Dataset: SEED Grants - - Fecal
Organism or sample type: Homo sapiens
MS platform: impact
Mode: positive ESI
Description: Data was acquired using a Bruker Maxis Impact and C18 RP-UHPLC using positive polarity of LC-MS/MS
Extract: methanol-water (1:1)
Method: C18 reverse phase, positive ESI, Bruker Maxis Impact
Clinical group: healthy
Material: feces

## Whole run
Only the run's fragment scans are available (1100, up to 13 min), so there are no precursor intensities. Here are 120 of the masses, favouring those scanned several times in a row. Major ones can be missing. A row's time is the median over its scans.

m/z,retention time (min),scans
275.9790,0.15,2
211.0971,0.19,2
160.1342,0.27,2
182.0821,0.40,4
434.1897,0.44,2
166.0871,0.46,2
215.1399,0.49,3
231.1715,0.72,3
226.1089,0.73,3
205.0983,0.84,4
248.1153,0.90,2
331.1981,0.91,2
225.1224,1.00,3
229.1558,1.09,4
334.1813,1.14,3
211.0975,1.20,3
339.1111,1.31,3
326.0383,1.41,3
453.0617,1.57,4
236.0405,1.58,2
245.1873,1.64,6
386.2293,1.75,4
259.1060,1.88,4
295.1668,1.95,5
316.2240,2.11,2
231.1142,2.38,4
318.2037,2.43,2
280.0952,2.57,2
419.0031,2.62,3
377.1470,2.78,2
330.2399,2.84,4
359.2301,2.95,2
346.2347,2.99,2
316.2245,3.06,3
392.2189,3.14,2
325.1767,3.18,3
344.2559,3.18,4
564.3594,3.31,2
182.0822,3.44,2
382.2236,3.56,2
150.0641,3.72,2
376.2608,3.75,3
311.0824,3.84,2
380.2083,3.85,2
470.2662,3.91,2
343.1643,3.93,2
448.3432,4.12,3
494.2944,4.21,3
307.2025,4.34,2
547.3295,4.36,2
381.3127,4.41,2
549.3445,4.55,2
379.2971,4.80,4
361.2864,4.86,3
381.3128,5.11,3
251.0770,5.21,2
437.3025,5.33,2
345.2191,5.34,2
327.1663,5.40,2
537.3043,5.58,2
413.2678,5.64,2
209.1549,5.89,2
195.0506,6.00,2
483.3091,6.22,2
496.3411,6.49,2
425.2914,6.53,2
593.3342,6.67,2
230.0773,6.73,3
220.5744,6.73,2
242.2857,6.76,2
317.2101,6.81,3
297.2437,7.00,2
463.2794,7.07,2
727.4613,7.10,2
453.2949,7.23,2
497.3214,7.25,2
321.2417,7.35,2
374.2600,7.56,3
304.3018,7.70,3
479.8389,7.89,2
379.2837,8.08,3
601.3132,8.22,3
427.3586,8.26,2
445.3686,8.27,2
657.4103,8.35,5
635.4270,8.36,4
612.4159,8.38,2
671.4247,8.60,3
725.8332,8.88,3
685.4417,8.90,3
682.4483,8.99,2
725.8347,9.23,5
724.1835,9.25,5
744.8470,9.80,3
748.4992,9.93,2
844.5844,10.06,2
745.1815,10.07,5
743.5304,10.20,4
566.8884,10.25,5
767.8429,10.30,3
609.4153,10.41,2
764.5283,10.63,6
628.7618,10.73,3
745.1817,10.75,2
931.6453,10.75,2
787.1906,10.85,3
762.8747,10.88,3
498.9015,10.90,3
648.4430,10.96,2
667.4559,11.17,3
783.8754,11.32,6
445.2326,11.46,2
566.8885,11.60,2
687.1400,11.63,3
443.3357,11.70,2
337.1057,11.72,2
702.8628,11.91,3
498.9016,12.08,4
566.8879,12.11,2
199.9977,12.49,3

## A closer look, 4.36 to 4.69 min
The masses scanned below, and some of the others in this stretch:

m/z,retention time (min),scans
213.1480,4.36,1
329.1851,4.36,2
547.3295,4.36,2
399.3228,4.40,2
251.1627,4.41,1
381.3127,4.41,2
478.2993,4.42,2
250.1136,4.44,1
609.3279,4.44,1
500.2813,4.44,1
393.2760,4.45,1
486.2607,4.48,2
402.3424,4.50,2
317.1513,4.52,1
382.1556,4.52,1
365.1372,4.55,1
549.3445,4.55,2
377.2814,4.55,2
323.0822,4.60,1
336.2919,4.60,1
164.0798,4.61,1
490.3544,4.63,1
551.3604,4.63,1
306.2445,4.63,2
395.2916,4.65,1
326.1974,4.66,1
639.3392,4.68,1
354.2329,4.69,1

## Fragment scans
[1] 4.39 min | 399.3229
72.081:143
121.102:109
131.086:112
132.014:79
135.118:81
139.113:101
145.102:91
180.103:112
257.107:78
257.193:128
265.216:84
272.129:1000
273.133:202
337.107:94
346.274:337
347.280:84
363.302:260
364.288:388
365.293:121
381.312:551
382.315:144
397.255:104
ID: Neutral losses: H2O to 381.312, H2O + NH3 to 364.288, 2 H2O to 363.302. Low-mass fragments fit 145.102 C11H13+, 139.113 C9H15O+, 135.118 C10H15+, 131.086 C10H11+, 121.102 C9H13+, 72.081 C4H10N+. No confident formula. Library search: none.

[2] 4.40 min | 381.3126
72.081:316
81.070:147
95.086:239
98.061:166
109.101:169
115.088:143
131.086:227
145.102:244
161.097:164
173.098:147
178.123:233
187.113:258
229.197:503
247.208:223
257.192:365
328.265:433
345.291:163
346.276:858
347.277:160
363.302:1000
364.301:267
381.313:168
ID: Best ion formula, uncertain: C22H41N2O3+. Confidence 0.69.
Peak formulas, by exact mass:
  381.313 = precursor
  363.302 = C22H39N2O2+ loss of H2O
  346.276 = C22H36NO2+ loss of H2O + NH3
  345.291 = C22H37N2O+ loss of 2 H2O
  328.265 = C22H34NO+ loss of 2 H2O + NH3
  247.208 = C17H27O+ loss of C5H14N2O2
  187.113 = C13H15O+
  178.123 = C11H16NO+
  173.098 = C12H13O+
  161.097 = C11H13O+
  145.102 = C11H13+
  131.086 = C10H11+
  115.088 = C5H11N2O+
  109.101 = C8H13+
  98.061 = C5H8NO+
  95.086 = C7H11+
  81.070 = C6H9+
  72.081 = C4H10N+

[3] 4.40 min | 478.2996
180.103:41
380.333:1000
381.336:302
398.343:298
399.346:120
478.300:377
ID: Best ion formula, uncertain: C27H44NO4S+. Confidence 0.63. Likely class: Steroids and steroid derivatives.
Peak formulas, by exact mass:
  478.300 = precursor
  398.343 = C27H44NO+ loss of SO3
  380.333 = C27H42N+ loss of H2O4S
  180.103 = C10H14NO2+

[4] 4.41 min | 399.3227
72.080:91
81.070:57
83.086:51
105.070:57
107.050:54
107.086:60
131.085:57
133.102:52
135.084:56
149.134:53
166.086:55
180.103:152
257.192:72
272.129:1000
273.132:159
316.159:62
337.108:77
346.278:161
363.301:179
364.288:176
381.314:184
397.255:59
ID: Neutral losses: H2O to 381.314, H2O + NH3 to 364.288, 2 H2O to 363.301. Low-mass fragments fit 149.134 C11H17+, 133.102 C10H13+, 107.086 C8H11+, 107.050 C7H7O+, 105.070 C8H9+, 83.086 C6H11+, 81.070 C6H9+, 72.080 C4H10N+. No confident formula. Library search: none.

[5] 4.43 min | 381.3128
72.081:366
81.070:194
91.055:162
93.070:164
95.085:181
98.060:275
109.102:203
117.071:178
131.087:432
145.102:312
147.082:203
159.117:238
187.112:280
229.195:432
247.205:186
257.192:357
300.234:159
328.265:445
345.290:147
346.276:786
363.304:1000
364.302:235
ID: Best ion formula, uncertain: C22H41N2O3+. Confidence 0.69.
Peak formulas, by exact mass:
  363.304 = C22H39N2O2+ loss of H2O
  346.276 = C22H36NO2+ loss of H2O + NH3
  345.290 = C22H37N2O+ loss of 2 H2O
  328.265 = C22H34NO+ loss of 2 H2O + NH3
  300.234 = C20H30NO+
  247.205 = C17H27O+ loss of C5H14N2O2
  187.112 = C13H15O+
  159.117 = C12H15+
  147.082 = C10H11O+
  145.102 = C11H13+
  131.087 = C10H11+
  117.071 = C9H9+
  109.102 = C8H13+
  98.060 = C5H8NO+
  95.085 = C7H11+
  93.070 = C7H9+
  91.055 = C7H7+
  81.070 = C6H9+
  72.081 = C4H10N+

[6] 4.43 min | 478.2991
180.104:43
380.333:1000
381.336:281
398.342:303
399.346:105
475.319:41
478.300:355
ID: Best ion formula, uncertain: C27H44NO4S+. Confidence 0.63. Likely class: Steroids and steroid derivatives.
Peak formulas, by exact mass:
  478.300 = precursor
  398.342 = C27H44NO+ loss of SO3
  380.333 = C27H42N+ loss of H2O4S
  180.104 = C10H14NO2+

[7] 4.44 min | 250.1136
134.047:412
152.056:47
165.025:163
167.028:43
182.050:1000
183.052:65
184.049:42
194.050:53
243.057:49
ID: C11H16N5S+; most likely C11H15N5S as [M+H]+. No structure assigned. Confidence 0.98. Likely class: Imidazopyrimidines.
Chance of each structure for C11H15N5S [M+H]+:
  N-(3-methylbut-2-enyl)-2-methylsulfanyl-7H-purin-6-amine, CSc1nc(NCC=C(C)C)c2[nH]cnc2n1, p=0.34
  not listed, p=0.66
Peak formulas, by exact mass:
  194.050 = C7H8N5S+ loss of C4H8
  182.050 = C6H8N5S+ loss of C5H8
  165.025 = C6H5N4S+ loss of C5H11N
  134.047 = C5H4N5+ loss of C6H12S

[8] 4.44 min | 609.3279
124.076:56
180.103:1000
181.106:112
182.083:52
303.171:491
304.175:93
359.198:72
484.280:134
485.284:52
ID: C33H45N4O7+; most likely C33H44N4O7 as [M+H]+. No structure assigned. Confidence 0.85. Likely class: Tetrapyrroles and derivatives.
Peak formulas, by exact mass:
  484.280 = C27H38N3O5+ loss of C6H7NO2
  359.198 = C20H27N2O4+
  303.171 = C17H23N2O3+
  182.083 = C9H12NO3+
  180.103 = C10H14NO2+
  124.076 = C7H10NO+

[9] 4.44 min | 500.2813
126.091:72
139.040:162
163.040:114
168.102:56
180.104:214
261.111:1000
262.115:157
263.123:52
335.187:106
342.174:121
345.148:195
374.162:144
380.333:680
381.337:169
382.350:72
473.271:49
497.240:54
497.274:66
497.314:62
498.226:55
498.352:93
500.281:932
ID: Best ion formula, uncertain: C27H43NNaO4S+. This scan alone may not settle the call. Confidence 0.71.
Peak formulas, by exact mass:
  500.281 = precursor
  473.271 = C26H42NaO4S+ loss of HCN
  380.333 = C25H43NNa+ loss of C2O4S
  261.111 = C13H18NaO4+
  180.104 = C10H14NO2+
  168.102 = C9H14NO2+
  163.040 = C9H7O3+
  139.040 = C7H7O3+
  126.091 = C7H12NO+

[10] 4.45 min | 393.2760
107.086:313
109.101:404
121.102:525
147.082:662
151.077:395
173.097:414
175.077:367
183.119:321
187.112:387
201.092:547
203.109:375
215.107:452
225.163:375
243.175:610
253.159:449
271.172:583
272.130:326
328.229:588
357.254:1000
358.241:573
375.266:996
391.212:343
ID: Formula C22H36N2O4 ([M+H]+), rings plus double bonds: 6. No structure assigned.
Peak formulas, by exact mass:
  375.266 = C22H35N2O3+ loss of H2O
  358.241 = C22H32NO3+ loss of H2O + NH3
  357.254 = C22H33N2O2+ loss of 2 H2O
  328.229 = C21H30NO2+
  243.175 = C17H23O+ loss of C5H14N2O3
  215.107 = C14H15O2+
  203.109 = C13H15O2+ loss of C9H22N2O2
  201.092 = C13H13O2+
  187.112 = C13H15O+
  183.119 = C14H15+
  175.077 = C11H11O2+
  173.097 = C12H13O+
  151.077 = C9H11O2+
  147.082 = C10H11O+
  121.102 = C9H13+
  109.101 = C8H13+
  107.086 = C8H11+

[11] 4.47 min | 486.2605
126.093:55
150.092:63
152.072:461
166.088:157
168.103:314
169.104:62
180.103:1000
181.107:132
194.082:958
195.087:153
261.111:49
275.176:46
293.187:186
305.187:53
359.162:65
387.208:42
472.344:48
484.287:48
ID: C26H36N3O6+; most likely C26H35N3O6 as [M+H]+. No structure assigned. Confidence 0.79.
Chance of each structure for C26H35N3O6 [M+H]+:
  CCC1C(=O)NC(Cc2[nH]c(Cc3[nH]c(C=O)c(C)c3CCC(=O)O)c(CCC(=O)O)c2C)C1C (in silico), p=0.12
  not listed, p=0.88
Peak formulas, by exact mass:
  387.208 = C25H27N2O2+
  359.162 = C19H23N2O5+ loss of C7H13NO
  305.187 = C17H25N2O3+ loss of C9H11NO3
  293.187 = C16H25N2O3+ loss of C10H11NO3
  275.176 = C16H23N2O2+
  261.111 = C10H17N2O6+
  194.082 = C10H12NO3+
  180.103 = C10H14NO2+
  168.103 = C9H14NO2+
  166.088 = C9H12NO2+
  152.072 = C8H10NO2+
  150.092 = C9H12NO+
  126.093 = C7H12NO+

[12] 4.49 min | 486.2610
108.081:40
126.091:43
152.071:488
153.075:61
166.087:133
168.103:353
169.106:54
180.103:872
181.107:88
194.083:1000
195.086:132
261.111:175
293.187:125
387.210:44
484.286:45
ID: C26H36N3O6+; most likely C26H35N3O6 as [M+H]+. No structure assigned. Confidence 0.78.
Chance of each structure for C26H35N3O6 [M+H]+:
  CCC1C(=O)NC(Cc2[nH]c(Cc3[nH]c(C=O)c(C)c3CCC(=O)O)c(CCC(=O)O)c2C)C1C (in silico), p=0.12
  not listed, p=0.88
Peak formulas, by exact mass:
  387.210 = C25H27N2O2+
  293.187 = C16H25N2O3+ loss of C10H11NO3
  261.111 = C10H17N2O6+
  194.083 = C10H12NO3+
  180.103 = C10H14NO2+
  168.103 = C9H14NO2+
  166.087 = C9H12NO2+
  152.071 = C8H10NO2+
  126.091 = C7H12NO+
  108.081 = C7H10N+

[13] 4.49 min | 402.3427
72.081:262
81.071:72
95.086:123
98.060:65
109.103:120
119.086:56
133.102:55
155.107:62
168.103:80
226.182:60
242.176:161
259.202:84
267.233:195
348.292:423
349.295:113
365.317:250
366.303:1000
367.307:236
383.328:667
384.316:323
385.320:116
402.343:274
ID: Low-mass fragments fit 133.102 C10H13+, 119.086 C9H11+, 109.103 C8H13+, 95.086 C7H11+, 81.071 C6H9+, 72.081 C4H10N+. No confident formula. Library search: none.

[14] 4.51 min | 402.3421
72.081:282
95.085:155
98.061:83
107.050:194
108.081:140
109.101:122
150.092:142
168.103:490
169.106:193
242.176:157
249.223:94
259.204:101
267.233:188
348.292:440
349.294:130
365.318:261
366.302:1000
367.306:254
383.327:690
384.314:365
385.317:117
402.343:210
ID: Low-mass fragments fit 98.061 C5H8NO+, 72.081 C4H10N+. No confident formula. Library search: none.

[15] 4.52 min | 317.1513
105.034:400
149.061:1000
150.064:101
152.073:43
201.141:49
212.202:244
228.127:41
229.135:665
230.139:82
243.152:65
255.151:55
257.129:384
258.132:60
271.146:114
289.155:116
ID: Best formula C17H20N2O4 as [M+H]+; not identified further.
Peak formulas, by exact mass:
  289.155 = C16H21N2O3+ loss of CO
  271.146 = C16H19N2O2+ loss of CH2O2
  257.129 = C15H17N2O2+ loss of C2H4O2
  255.151 = C16H19N2O+ loss of CH2O3
  243.152 = C15H19N2O+ loss of C2H2O3
  229.135 = C14H17N2O+ loss of C3H4O3
  201.141 = C13H17N2+ loss of C4H4O4
  149.061 = C9H9O2+ loss of C8H12N2O2
  105.034 = C7H5O+

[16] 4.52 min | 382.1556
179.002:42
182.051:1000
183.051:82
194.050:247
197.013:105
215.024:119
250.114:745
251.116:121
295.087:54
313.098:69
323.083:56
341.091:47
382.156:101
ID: [M+H]+ of C16H23N5O4S, probably CSc1nc(NCC=C(C)C)c2ncn(C3OC(CO)C(O)C3O)c2n1. Confidence 0.72. Likely class: Purine nucleosides.
Chance of each structure for C16H23N5O4S [M+H]+:
  CSc1nc(NCC=C(C)C)c2ncn(C3OC(CO)C(O)C3O)c2n1, p=0.72
  not listed, p=0.28
Peak formulas, by exact mass:
  382.156 = precursor
  323.083 = C13H15N4O4S+ loss of C3H9N
  313.098 = C12H17N4O4S+ loss of C4H7N
  295.087 = C12H15N4O3S+ loss of C4H9NO
  250.114 = C11H16N5S+ (*n1cnc2c(NCC=C(C)C)nc(SC)nc21)
  215.024 = C6H7N4O3S+ loss of C10H17NO
  197.013 = C6H5N4O2S+ loss of C10H19NO2
  183.051 = C6H7N4O3+ loss of C10H17NOS
  182.051 = C6H8N5S+

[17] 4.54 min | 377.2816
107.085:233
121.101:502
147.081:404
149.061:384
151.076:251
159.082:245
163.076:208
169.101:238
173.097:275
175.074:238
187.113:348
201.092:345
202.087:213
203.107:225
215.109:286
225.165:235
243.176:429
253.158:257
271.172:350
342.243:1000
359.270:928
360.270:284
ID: C22H37N2O3+; most likely C22H36N2O3 as [M+H]+. No structure assigned. Confidence 0.71.
Peak formulas, by exact mass:
  359.270 = C22H35N2O2+ loss of H2O
  342.243 = C22H32NO2+ loss of H2O + NH3
  243.176 = C17H23O+ loss of C5H14N2O2
  203.107 = C13H15O2+ loss of C9H22N2O
  202.087 = C12H12NO2+
  201.092 = C13H13O2+
  187.113 = C13H15O+ loss of C9H22N2O2
  173.097 = C12H13O+
  163.076 = C10H11O2+
  159.082 = C11H11O+
  151.076 = C9H11O2+
  149.061 = C9H9O2+
  147.081 = C10H11O+
  121.101 = C9H13+
  107.085 = C8H11+

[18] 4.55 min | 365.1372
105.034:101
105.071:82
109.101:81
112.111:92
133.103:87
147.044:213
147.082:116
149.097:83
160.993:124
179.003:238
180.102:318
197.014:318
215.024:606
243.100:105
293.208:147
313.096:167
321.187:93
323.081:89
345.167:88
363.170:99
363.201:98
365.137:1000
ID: Low-mass fragments fit 133.103 C10H13+, 109.101 C8H13+, 105.071 C8H9+. No confident formula. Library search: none.

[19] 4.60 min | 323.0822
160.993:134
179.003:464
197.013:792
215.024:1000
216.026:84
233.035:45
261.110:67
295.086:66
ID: Likely metal adduct ion. Confidence 0.58.

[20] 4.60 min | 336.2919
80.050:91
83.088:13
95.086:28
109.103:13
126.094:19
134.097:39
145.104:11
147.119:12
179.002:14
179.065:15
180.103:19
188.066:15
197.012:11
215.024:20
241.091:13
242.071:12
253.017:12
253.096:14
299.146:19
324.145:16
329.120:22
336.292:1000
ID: Ion formula C21H38NO2+; adduct and structure open.

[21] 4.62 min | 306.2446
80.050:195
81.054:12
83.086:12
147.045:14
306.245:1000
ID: Best ion formula, uncertain: C19H32NO2+. Confidence 0.81.
Peak formulas, by exact mass:
  306.245 = precursor
  147.045 = C9H7O2+
  83.086 = C6H11+
  80.050 = C5H6N+

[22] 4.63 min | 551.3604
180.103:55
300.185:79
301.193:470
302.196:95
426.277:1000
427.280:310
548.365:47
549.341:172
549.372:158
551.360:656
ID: Best ion formula, uncertain: C32H47N4O4+. Confidence 0.50.
Peak formulas, by exact mass:
  551.360 = precursor
  426.277 = C25H36N3O3+ loss of C7H11NO
  301.193 = C18H25N2O2+
  180.103 = C10H14NO2+

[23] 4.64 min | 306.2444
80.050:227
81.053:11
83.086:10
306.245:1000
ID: Ion formula C19H32NO2+; adduct and structure open. Confidence 1.00.
Peak formulas, by exact mass:
  306.245 = precursor
  83.086 = C6H11+
  80.050 = C5H6N+

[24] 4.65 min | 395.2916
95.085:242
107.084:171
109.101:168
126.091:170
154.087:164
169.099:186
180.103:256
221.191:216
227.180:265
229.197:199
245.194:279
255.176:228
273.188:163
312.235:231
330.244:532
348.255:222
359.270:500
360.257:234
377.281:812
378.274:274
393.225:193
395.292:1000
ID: Best ion formula, uncertain: C22H39N2O4+. Confidence 0.80.
Peak formulas, by exact mass:
  395.292 = precursor
  377.281 = C22H37N2O3+ loss of H2O
  360.257 = C22H34NO3+ loss of H2O + NH3
  359.270 = C22H35N2O2+ loss of 2 H2O
  348.255 = C21H34NO3+ loss of CH5NO
  330.244 = C21H32NO2+
  312.235 = C21H30NO+
  229.197 = C17H25+ loss of C5H14N2O4
  221.191 = C15H25O+ loss of C7H14N2O3
  180.103 = C10H14NO2+
  169.099 = C8H13N2O2+
  154.087 = C8H12NO2+
  109.101 = C8H13+
  95.085 = C7H11+

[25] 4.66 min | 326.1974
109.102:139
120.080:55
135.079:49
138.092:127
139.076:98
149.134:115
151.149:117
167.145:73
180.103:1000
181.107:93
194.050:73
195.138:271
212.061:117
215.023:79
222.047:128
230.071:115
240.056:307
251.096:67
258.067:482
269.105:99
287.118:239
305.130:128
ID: C17H28NO5+; most likely C17H27NO5 as [M+H]+. No structure assigned. Confidence 0.77.
Peak formulas, by exact mass:
  195.138 = C12H19O2+ loss of C5H9NO3
  180.103 = C10H14NO2+ loss of C7H14O3
  167.145 = C11H19O+ loss of C6H9NO4
  151.149 = C11H19+ loss of C6H9NO5
  149.134 = C11H17+ loss of C6H11NO5
  139.076 = C8H11O2+ loss of C9H17NO3
  138.092 = C8H12NO+ loss of C9H16O4
  109.102 = C8H13+

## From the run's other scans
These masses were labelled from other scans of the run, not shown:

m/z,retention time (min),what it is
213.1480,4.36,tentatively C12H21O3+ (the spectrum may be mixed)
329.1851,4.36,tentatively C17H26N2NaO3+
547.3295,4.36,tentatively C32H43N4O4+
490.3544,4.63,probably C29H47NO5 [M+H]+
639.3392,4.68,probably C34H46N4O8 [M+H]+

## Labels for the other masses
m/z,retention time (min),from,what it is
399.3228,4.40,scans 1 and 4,not assigned
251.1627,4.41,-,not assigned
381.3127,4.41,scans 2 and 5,tentatively C22H41N2O3+
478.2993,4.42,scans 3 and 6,tentatively C27H44NO4S+
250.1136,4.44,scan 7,probably C11H15N5S [M+H]+
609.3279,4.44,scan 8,probably C33H44N4O7 [M+H]+
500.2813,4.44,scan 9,tentatively C27H43NNaO4S+
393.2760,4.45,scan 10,probably C22H36N2O4 [M+H]+
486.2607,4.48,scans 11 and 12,probably C26H35N3O6 [M+H]+
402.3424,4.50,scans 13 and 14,not assigned
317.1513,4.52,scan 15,probably C17H20N2O4 [M+H]+
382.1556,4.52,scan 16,"likely CSc1nc(NCC=C(C)C)c2ncn(C3OC(CO)C(O)C3O)c2n1, C16H23N5O4S [M+H]+"
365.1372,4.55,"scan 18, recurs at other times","not assigned (perhaps background, or a peak's tail)"
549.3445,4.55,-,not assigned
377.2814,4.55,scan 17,probably C22H36N2O3 [M+H]+
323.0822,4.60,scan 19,probably a metal adduct ion
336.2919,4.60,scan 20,probably C21H38NO2+
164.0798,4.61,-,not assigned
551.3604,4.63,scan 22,tentatively C32H47N4O4+
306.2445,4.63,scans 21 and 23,tentatively C19H32NO2+
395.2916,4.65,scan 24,tentatively C22H39N2O4+
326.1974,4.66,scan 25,probably C17H27NO5 [M+H]+
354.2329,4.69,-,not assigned